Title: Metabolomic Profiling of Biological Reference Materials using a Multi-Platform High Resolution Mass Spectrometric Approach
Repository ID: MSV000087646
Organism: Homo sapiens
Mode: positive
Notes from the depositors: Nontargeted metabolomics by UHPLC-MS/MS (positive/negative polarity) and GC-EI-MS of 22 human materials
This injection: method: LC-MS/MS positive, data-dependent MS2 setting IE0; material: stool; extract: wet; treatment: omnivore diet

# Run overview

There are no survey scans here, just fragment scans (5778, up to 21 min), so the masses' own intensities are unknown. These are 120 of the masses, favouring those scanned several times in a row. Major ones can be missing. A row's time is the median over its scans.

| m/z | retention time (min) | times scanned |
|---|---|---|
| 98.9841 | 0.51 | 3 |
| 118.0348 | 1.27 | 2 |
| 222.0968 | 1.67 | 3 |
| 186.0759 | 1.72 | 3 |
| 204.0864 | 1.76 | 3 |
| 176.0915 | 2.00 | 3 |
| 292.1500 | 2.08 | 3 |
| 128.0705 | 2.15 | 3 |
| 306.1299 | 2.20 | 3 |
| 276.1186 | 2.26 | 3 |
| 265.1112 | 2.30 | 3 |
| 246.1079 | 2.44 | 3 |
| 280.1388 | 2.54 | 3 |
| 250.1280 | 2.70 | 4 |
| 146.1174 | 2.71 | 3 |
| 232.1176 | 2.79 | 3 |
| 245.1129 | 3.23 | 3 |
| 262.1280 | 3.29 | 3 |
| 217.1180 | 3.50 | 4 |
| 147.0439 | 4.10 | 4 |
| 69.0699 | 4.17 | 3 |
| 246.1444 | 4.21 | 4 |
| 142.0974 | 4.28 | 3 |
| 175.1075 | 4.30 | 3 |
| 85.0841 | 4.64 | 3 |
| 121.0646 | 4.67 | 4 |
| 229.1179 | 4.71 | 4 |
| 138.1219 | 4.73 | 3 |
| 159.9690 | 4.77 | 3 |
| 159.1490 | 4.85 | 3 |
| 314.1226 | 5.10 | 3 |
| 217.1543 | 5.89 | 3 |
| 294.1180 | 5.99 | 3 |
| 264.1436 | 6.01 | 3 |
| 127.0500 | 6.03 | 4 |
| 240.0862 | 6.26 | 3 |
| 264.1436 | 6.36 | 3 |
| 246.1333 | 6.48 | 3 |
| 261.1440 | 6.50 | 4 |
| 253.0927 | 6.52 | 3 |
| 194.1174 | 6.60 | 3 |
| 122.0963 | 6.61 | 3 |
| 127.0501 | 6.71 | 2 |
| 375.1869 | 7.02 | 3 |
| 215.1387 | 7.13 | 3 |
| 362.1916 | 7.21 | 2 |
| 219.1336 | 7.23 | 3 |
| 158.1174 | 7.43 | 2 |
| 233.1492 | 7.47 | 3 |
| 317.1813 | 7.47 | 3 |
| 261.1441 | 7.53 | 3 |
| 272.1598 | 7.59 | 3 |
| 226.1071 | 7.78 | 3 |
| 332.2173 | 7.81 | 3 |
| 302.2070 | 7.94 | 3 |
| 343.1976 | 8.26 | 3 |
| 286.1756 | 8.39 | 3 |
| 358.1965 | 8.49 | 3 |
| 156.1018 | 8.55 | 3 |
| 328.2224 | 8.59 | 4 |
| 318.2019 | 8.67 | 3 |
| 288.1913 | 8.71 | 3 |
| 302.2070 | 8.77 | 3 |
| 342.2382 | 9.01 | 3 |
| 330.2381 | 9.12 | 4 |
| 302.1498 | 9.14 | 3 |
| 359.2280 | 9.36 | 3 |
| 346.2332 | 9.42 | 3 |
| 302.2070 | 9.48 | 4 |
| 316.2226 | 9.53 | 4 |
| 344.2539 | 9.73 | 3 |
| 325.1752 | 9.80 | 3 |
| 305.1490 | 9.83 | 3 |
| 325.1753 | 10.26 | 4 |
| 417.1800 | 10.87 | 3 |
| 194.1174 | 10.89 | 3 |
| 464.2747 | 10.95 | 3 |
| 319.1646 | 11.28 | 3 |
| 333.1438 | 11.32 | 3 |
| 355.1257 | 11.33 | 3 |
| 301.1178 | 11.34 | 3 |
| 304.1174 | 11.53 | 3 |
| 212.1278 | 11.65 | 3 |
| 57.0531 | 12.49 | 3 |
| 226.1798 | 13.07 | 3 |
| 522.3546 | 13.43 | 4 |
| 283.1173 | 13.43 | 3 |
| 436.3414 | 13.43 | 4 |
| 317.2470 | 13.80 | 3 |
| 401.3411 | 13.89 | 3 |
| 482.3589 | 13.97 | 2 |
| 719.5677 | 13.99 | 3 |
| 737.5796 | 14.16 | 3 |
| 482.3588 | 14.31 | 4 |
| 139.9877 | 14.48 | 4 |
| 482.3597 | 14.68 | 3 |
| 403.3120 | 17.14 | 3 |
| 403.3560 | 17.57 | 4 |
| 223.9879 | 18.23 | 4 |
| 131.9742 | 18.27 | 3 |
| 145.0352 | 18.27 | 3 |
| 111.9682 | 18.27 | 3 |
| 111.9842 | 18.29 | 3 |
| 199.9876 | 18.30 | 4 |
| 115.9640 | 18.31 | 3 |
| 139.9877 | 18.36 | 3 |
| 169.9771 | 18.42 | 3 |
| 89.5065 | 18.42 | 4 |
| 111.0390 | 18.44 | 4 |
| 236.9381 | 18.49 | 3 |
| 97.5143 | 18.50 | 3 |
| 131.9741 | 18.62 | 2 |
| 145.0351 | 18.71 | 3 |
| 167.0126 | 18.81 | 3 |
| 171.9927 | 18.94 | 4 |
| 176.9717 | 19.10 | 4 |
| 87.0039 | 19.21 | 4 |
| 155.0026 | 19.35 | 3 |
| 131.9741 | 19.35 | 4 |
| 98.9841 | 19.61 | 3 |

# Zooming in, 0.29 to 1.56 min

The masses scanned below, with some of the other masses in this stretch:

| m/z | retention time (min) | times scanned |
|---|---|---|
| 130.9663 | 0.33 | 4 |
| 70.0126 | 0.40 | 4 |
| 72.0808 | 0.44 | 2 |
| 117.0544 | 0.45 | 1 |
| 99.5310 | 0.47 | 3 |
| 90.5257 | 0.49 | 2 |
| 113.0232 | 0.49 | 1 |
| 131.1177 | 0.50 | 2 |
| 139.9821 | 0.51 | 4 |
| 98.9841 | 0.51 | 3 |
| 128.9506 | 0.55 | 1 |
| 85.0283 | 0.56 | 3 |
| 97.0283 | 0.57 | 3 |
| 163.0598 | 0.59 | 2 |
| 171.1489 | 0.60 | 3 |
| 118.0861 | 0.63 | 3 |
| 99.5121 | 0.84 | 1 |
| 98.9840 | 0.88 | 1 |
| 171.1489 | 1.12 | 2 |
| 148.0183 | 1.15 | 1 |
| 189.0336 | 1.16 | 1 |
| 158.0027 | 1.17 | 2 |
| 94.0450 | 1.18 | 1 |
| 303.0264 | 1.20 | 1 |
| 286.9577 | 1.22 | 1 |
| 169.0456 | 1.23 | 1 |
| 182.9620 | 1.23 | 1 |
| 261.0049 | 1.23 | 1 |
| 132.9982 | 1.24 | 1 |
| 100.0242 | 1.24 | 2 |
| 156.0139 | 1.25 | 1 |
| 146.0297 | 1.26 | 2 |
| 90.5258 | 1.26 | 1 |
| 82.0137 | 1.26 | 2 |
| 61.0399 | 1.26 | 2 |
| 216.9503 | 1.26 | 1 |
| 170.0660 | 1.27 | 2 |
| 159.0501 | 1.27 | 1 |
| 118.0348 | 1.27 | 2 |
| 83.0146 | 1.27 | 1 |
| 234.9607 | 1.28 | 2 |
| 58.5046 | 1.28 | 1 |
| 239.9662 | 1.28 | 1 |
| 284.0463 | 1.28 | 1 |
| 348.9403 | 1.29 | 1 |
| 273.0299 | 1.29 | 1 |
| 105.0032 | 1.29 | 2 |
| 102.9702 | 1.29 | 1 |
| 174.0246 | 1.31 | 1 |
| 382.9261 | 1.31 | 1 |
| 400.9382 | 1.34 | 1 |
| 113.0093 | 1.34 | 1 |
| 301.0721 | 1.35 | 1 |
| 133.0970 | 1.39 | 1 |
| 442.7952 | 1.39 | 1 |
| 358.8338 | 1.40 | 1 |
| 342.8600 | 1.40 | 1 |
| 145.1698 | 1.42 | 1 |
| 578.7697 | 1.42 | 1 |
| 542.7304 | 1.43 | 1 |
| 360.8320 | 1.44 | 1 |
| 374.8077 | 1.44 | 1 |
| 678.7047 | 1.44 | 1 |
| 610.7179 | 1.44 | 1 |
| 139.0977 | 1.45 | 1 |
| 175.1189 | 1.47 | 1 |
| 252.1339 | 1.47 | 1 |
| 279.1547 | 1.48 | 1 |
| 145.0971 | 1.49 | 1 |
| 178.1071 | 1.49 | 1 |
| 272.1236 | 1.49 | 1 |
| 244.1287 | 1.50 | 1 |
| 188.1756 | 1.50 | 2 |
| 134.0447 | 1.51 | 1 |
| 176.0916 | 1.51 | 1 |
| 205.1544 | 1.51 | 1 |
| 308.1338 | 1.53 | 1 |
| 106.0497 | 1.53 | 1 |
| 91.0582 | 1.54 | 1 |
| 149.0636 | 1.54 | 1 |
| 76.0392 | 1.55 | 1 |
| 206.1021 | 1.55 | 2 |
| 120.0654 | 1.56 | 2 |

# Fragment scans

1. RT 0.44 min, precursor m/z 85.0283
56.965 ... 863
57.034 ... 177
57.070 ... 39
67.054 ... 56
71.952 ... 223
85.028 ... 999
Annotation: C4H5O2+; most likely C4H4O2 as [M+H]+. No structure assigned.

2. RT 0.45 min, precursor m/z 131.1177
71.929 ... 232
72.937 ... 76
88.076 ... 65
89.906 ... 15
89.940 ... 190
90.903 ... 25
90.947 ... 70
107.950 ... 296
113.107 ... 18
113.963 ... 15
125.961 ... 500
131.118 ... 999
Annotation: The ion is C6H15N2O+. Some main peaks are unassigned, so the spectrum may be mixed.

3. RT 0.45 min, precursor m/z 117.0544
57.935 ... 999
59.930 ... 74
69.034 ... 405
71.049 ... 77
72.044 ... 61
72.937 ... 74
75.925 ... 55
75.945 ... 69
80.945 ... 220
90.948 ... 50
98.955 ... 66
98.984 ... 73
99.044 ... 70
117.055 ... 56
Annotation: C5H9O3+; most likely C5H8O3 as [M+H]+. No structure assigned.

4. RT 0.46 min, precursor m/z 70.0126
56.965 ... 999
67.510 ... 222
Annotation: Likely inorganic or metal-containing ion. This scan alone may not settle the call.

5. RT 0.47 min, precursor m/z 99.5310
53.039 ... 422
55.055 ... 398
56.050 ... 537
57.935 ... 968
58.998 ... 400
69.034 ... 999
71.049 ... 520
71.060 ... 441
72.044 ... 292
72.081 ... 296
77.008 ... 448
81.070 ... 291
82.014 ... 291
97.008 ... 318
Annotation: Formula: undetermined. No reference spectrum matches.

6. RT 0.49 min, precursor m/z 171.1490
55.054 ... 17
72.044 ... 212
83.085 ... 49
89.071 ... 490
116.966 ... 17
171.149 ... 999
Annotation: C9H19N2O+; most likely C9H18N2O as [M+H]+. No structure assigned.
Fragment ions: 72.044 = C3H6NO+ | 83.085 = C6H11+ | 89.071 = C3H9N2O+ | 171.149 = C9H19N2O+ (precursor)
Ranked candidates for C9H18N2O [M+H]+: 0.28 3-Cyclohexyl-1,1-dimethylurea, CN(C)C(=O)NC1CCCCC1 | 0.72 none of these

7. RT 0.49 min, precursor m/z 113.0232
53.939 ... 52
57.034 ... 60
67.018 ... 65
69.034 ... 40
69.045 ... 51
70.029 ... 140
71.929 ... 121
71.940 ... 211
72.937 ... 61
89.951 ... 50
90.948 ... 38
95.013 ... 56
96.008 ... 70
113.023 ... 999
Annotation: Mass differences fit H2O to 95.013, CO2 to 69.034, CH2O2 to 67.018. By mass alone: 95.013 C5H3O2+, 69.034 C4H5O+, 67.018 C4H3O+, 57.034 C3H5O+. Formula: undetermined. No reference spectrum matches.

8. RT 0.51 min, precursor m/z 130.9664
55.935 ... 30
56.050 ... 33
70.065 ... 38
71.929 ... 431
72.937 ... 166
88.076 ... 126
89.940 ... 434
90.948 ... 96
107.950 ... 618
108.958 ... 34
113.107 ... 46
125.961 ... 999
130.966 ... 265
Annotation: Likely inorganic or metal-containing ion.

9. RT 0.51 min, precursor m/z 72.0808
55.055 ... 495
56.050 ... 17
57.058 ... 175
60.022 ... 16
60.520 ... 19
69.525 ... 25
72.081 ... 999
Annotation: C4H10N+; most likely C4H9N as [M+H]+. No structure assigned.
Fragment ions: 55.055 = C4H7+ | 72.081 = C4H10N+ (precursor)
Ranked candidates: 0.12 Pyrrolidine, C1CCNC1 as [M+H]+ | 0.05 1-amino-2-methylpropan-2-ol, CC(C)(O)CN as [M+H-H2O]+ | 0.83 none of these

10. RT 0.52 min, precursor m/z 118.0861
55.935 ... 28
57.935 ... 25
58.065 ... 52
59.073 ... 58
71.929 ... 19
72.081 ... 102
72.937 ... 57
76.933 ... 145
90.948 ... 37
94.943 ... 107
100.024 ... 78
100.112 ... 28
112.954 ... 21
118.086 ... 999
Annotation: The ion is C5H12NO2+.

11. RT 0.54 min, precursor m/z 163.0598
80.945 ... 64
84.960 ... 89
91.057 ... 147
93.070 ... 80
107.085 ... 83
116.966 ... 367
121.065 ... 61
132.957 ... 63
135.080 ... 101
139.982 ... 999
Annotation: The ion is C6H11O5+. This ion alone may not settle the call. Some main peaks are unassigned, so the spectrum may be mixed.

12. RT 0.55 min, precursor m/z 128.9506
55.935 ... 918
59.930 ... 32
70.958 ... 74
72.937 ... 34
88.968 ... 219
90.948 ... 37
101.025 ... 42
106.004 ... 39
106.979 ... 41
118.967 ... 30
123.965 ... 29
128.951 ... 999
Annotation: Likely inorganic or metal-containing ion.

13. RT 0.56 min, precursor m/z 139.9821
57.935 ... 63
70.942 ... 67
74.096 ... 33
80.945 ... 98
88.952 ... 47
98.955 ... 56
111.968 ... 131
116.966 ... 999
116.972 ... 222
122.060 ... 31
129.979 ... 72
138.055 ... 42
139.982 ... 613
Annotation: Likely inorganic or metal-containing ion.

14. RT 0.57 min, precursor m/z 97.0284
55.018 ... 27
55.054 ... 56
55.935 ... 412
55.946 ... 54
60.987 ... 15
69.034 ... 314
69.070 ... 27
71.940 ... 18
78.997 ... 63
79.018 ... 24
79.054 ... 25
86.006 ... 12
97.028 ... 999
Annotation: Ion formula probably C5H5O2+.

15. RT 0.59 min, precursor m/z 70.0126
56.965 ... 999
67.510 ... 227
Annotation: Likely inorganic or metal-containing ion. This scan alone may not settle the call.

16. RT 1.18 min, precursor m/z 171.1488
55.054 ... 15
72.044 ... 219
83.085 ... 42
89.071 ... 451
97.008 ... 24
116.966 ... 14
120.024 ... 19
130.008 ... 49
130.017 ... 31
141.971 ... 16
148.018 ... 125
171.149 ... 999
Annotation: C9H19N2O+; most likely C9H18N2O as [M+H]+. No structure assigned.
Fragment ions: 72.044 = C3H6NO+ | 83.085 = C6H11+ | 89.071 = C3H9N2O+ | 171.149 = C9H19N2O+ (precursor)
Ranked candidates for C9H18N2O [M+H]+: 0.25 3-Cyclohexyl-1,1-dimethylurea, CN(C)C(=O)NC1CCCCC1 | 0.75 none of these

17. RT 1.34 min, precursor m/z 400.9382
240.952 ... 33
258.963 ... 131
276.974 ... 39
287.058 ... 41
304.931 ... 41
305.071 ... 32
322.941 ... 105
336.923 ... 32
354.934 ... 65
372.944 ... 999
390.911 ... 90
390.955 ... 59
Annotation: Likely inorganic or metal-containing ion.

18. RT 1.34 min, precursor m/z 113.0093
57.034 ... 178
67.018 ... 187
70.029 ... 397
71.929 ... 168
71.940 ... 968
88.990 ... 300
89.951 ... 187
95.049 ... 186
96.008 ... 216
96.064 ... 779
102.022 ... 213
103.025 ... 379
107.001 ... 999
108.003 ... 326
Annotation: By mass alone: 96.008 C4H2NO2+, 67.018 C4H3O+. Formula: undetermined. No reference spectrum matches.

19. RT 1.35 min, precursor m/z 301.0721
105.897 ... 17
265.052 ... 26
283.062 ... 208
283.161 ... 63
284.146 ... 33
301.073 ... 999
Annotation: Mass differences fit H2O to 283.062, 2 H2O to 265.052. Formula: undetermined. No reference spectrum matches.

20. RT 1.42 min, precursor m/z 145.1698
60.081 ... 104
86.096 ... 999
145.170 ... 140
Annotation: The ion is C8H21N2+. Likely class: Organonitrogen compounds.
Fragment ions: 60.081 = C3H10N+ | 86.096 = C5H12N+ | 145.170 = C8H21N2+ (precursor)
Ranked candidates for C8H21N2 [M]+: 0.39 C[N+](C)(C)CCCCCN | 0.61 none of these

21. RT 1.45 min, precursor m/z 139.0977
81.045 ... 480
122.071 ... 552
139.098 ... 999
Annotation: The ion is C6H11N4+. Likely class: Diazines.
Fragment ions: 81.045 = C4H5N2+ | 122.071 = C6H8N3+ | 139.098 = C6H11N4+ (precursor)

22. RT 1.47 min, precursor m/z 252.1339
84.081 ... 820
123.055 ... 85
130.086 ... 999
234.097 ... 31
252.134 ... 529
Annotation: Tentative formulas, best first: C12H18N3O3+, score 0.89. The first would be C12H17N3O3 as [M+H]+. Under C12H18N3O3+: assigned product ions: 130.086 C6H12NO2+, 123.055 C6H7N2O+, 84.081 C5H10N+. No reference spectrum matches.

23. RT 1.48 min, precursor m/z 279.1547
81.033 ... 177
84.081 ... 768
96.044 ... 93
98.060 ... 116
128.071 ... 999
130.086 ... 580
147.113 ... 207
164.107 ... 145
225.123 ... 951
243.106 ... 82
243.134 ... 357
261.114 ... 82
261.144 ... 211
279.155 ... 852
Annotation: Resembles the [M+H]+ spectrum of fructosyl-lysine (NC(CCCCNCC(=O)C(O)C(O)C(O)CO)C(=O)O, m/z 309.1656); the precursor differs by -CH2O. That gives C11H22N2O6 ([M+H]+). Treat the relationship as a lead only.
Fragment ions: 81.033 = C5H5O+ | 84.081 = C5H10N+ | 96.044 = C5H6NO+ | 98.060 = C5H8NO+ | 128.071 = C6H10NO2+ | 130.086 = C6H12NO2+ | 147.113 = C6H15N2O2+ | 164.107 = C10H14NO+ | 225.123 = C11H17N2O3+ | 243.134 = C11H19N2O4+ | 261.144 = C11H21N2O5+ | 279.155 = C11H23N2O6+ (precursor)

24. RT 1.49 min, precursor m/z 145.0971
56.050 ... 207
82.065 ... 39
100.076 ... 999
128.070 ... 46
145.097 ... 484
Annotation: The ion is C6H13N2O2+.
Fragment ions: 56.050 = C3H6N+ | 100.076 = C5H10NO+ | 128.070 = C6H10NO2+ | 145.097 = C6H13N2O2+ (precursor)

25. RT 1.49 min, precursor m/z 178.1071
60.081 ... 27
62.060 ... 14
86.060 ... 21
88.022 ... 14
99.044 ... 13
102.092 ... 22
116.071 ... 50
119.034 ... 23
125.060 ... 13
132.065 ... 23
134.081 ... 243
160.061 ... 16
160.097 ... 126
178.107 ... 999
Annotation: The ion is C7H16NO4+.
Fragment ions: 60.081 = C3H10N+ | 62.060 = C2H8NO+ | 86.060 = C4H8NO+ | 99.044 = C5H7O2+ | 102.092 = C5H12NO+ | 116.071 = C5H10NO2+ | 119.034 = C4H7O4+ | 125.060 = C7H9O2+ | 132.065 = C5H10NO3+ | 134.081 = C5H12NO3+ | 160.097 = C7H14NO3+ | 178.107 = C7H16NO4+ (precursor)

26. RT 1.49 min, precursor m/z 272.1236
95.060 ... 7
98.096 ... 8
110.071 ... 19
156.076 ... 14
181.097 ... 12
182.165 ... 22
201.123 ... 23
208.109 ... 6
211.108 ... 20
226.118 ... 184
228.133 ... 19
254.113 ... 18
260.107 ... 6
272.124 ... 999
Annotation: The ion is C11H18N3O5+.
Fragment ions: 98.096 = C6H12N+ | 110.071 = C5H8N3+ | 156.076 = C6H10N3O2+ | 181.097 = C9H13N2O2+ | 201.123 = C9H17N2O3+ | 211.108 = C10H15N2O3+ | 226.118 = C10H16N3O3+ | 228.133 = C10H18N3O3+ | 254.113 = C11H16N3O4+ | 272.124 = C11H18N3O5+ (precursor)

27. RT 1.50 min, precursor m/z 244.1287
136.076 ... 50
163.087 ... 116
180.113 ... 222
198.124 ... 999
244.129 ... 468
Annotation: The ion is C10H18N3O4+. Likely class: Carboxylic acids and derivatives.
Fragment ions: 136.076 = C8H10NO+ | 163.087 = C9H11N2O+ | 180.113 = C9H14N3O+ | 198.124 = C9H16N3O2+ | 244.129 = C10H18N3O4+ (precursor)

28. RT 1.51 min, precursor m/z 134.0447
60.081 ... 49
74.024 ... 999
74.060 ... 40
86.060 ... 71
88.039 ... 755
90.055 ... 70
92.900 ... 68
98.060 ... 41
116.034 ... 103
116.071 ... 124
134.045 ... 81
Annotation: [M+H]+ of Aspartic acid (C4H7NO4); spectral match. NC(CC(=O)O)C(=O)O A positional isomer or stereoisomer could give the same spectrum. (Organic acids and derivatives / Carboxylic acids and derivatives).
Fragment ions: 74.024 = C2H4NO2+ | 88.039 = C3H6NO2+ | 116.034 = C4H6NO3+ | 134.045 = C4H8NO4+ (precursor)

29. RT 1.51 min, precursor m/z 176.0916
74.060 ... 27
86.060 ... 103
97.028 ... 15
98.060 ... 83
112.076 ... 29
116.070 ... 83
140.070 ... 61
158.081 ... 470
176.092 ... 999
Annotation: The ion is C7H14NO4+.
Fragment ions: 74.060 = C3H8NO+ | 86.060 = C4H8NO+ | 98.060 = C5H8NO+ | 112.076 = C6H10NO+ | 116.070 = C5H10NO2+ | 140.070 = C7H10NO2+ | 158.081 = C7H12NO3+ | 176.092 = C7H14NO4+ (precursor)

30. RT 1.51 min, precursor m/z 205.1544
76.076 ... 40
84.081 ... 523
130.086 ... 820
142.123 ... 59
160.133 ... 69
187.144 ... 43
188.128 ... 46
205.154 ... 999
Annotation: The ion is C9H21N2O3+. Likely class: Carboxylic acids and derivatives.
Fragment ions: 76.076 = C3H10NO+ | 84.081 = C5H10N+ | 130.086 = C6H12NO2+ | 142.123 = C8H16NO+ | 160.133 = C8H18NO2+ | 187.144 = C9H19N2O2+ | 188.128 = C9H18NO3+ | 205.154 = C9H21N2O3+ (precursor)

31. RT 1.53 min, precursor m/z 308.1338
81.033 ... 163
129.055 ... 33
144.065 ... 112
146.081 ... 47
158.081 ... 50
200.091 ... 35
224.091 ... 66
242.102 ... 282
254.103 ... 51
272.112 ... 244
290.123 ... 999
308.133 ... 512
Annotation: The ion is C12H22NO8+. Likely class: Organooxygen compounds.
Fragment ions: 81.033 = C5H5O+ | 144.065 = C6H10NO3+ | 146.081 = C6H12NO3+ | 158.081 = C7H12NO3+ | 224.091 = C11H14NO4+ | 242.102 = C11H16NO5+ | 254.103 = C12H16NO5+ | 272.112 = C12H18NO6+ | 290.123 = C12H20NO7+ | 308.133 = C12H22NO8+ (precursor)

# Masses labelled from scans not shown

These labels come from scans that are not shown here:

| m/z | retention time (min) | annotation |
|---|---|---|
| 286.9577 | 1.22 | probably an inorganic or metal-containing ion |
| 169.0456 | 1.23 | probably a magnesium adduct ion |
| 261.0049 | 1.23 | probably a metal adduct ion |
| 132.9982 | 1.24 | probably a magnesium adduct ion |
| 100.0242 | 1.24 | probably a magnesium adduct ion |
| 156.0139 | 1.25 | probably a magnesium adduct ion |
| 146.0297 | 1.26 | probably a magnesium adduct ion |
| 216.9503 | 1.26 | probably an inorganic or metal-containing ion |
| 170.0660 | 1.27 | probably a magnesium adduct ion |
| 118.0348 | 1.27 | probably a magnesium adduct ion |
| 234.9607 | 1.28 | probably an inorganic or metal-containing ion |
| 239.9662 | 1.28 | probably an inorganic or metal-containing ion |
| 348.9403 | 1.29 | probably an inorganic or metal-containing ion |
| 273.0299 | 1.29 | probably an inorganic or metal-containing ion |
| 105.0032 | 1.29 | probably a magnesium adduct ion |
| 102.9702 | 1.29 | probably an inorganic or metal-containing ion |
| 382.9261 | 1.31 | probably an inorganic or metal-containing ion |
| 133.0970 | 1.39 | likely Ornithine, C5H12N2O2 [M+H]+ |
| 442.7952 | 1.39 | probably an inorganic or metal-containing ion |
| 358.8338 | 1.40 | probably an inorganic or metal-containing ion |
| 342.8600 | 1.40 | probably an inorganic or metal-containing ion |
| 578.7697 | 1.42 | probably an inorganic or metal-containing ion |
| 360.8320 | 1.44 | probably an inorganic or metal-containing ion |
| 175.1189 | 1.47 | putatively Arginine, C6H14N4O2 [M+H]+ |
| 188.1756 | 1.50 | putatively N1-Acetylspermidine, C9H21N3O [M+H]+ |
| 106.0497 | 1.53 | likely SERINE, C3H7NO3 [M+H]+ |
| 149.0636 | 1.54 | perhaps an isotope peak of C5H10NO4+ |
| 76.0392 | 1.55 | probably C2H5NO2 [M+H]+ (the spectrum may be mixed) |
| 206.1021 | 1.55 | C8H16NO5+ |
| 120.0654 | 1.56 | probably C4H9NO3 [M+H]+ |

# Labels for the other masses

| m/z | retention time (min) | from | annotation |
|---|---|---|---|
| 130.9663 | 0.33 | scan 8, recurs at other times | probably an inorganic or metal-containing ion (perhaps background, or a peak's tail) |
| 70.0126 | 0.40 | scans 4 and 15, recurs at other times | probably an inorganic or metal-containing ion (perhaps background, or a peak's tail) |
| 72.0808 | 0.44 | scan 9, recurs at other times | probably C4H9N [M+H]+ (perhaps background, or a peak's tail) |
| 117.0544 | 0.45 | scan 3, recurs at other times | probably C5H8O3 [M+H]+ (perhaps background, or a peak's tail) |
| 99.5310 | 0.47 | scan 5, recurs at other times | unknown (perhaps background, or a peak's tail) |
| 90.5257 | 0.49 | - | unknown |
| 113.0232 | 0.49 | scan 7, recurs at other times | unknown (perhaps background, or a peak's tail) |
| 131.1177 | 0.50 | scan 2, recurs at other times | probably C6H15N2O+ (the spectrum may be mixed) (perhaps background, or a peak's tail) |
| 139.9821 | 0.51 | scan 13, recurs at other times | probably an inorganic or metal-containing ion (perhaps background, or a peak's tail) |
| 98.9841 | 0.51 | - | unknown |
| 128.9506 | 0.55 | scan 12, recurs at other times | probably an inorganic or metal-containing ion (perhaps background, or a peak's tail) |
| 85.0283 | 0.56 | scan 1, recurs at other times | probably C4H4O2 [M+H]+ (perhaps background, or a peak's tail) |
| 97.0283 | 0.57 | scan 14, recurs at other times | tentatively C5H5O2+ (perhaps background, or a peak's tail) |
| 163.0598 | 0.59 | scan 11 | probably C6H11O5+ (the spectrum may be mixed) |
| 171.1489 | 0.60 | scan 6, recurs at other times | probably C9H18N2O [M+H]+ (perhaps background, or a peak's tail) |
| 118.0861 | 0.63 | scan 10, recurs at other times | probably C5H12NO2+ (perhaps background, or a peak's tail) |
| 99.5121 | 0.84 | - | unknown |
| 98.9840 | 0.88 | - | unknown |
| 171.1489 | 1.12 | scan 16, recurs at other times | probably C9H18N2O [M+H]+ (perhaps background, or a peak's tail) |
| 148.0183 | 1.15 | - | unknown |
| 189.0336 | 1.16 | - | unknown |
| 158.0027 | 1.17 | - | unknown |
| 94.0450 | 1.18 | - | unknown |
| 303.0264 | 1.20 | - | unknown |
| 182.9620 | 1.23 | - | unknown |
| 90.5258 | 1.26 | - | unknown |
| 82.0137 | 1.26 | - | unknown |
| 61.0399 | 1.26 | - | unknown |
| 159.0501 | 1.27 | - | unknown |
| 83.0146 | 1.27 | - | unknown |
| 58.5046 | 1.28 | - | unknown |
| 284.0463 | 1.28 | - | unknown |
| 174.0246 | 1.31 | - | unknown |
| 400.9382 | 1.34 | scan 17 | probably an inorganic or metal-containing ion |
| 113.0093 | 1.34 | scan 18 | unknown |
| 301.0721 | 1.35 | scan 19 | unknown |
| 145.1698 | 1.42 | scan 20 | C8H21N2+ |
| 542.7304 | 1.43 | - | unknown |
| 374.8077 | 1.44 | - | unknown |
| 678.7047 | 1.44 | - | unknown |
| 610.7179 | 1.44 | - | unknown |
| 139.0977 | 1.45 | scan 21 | C6H11N4+ |
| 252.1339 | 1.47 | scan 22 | unknown |
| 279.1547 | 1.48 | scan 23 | probably C11H22N2O6 [M+H]+ |
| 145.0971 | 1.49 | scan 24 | C6H13N2O2+ |
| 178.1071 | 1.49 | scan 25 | C7H16NO4+ |
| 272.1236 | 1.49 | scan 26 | C11H18N3O5+ |
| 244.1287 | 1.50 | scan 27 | C10H18N3O4+ |
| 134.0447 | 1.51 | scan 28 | putatively Aspartic acid, C4H7NO4 [M+H]+ |
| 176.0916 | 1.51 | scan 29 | C7H14NO4+ |
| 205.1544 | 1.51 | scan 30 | C9H21N2O3+ |
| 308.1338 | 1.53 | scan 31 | C12H22NO8+ |
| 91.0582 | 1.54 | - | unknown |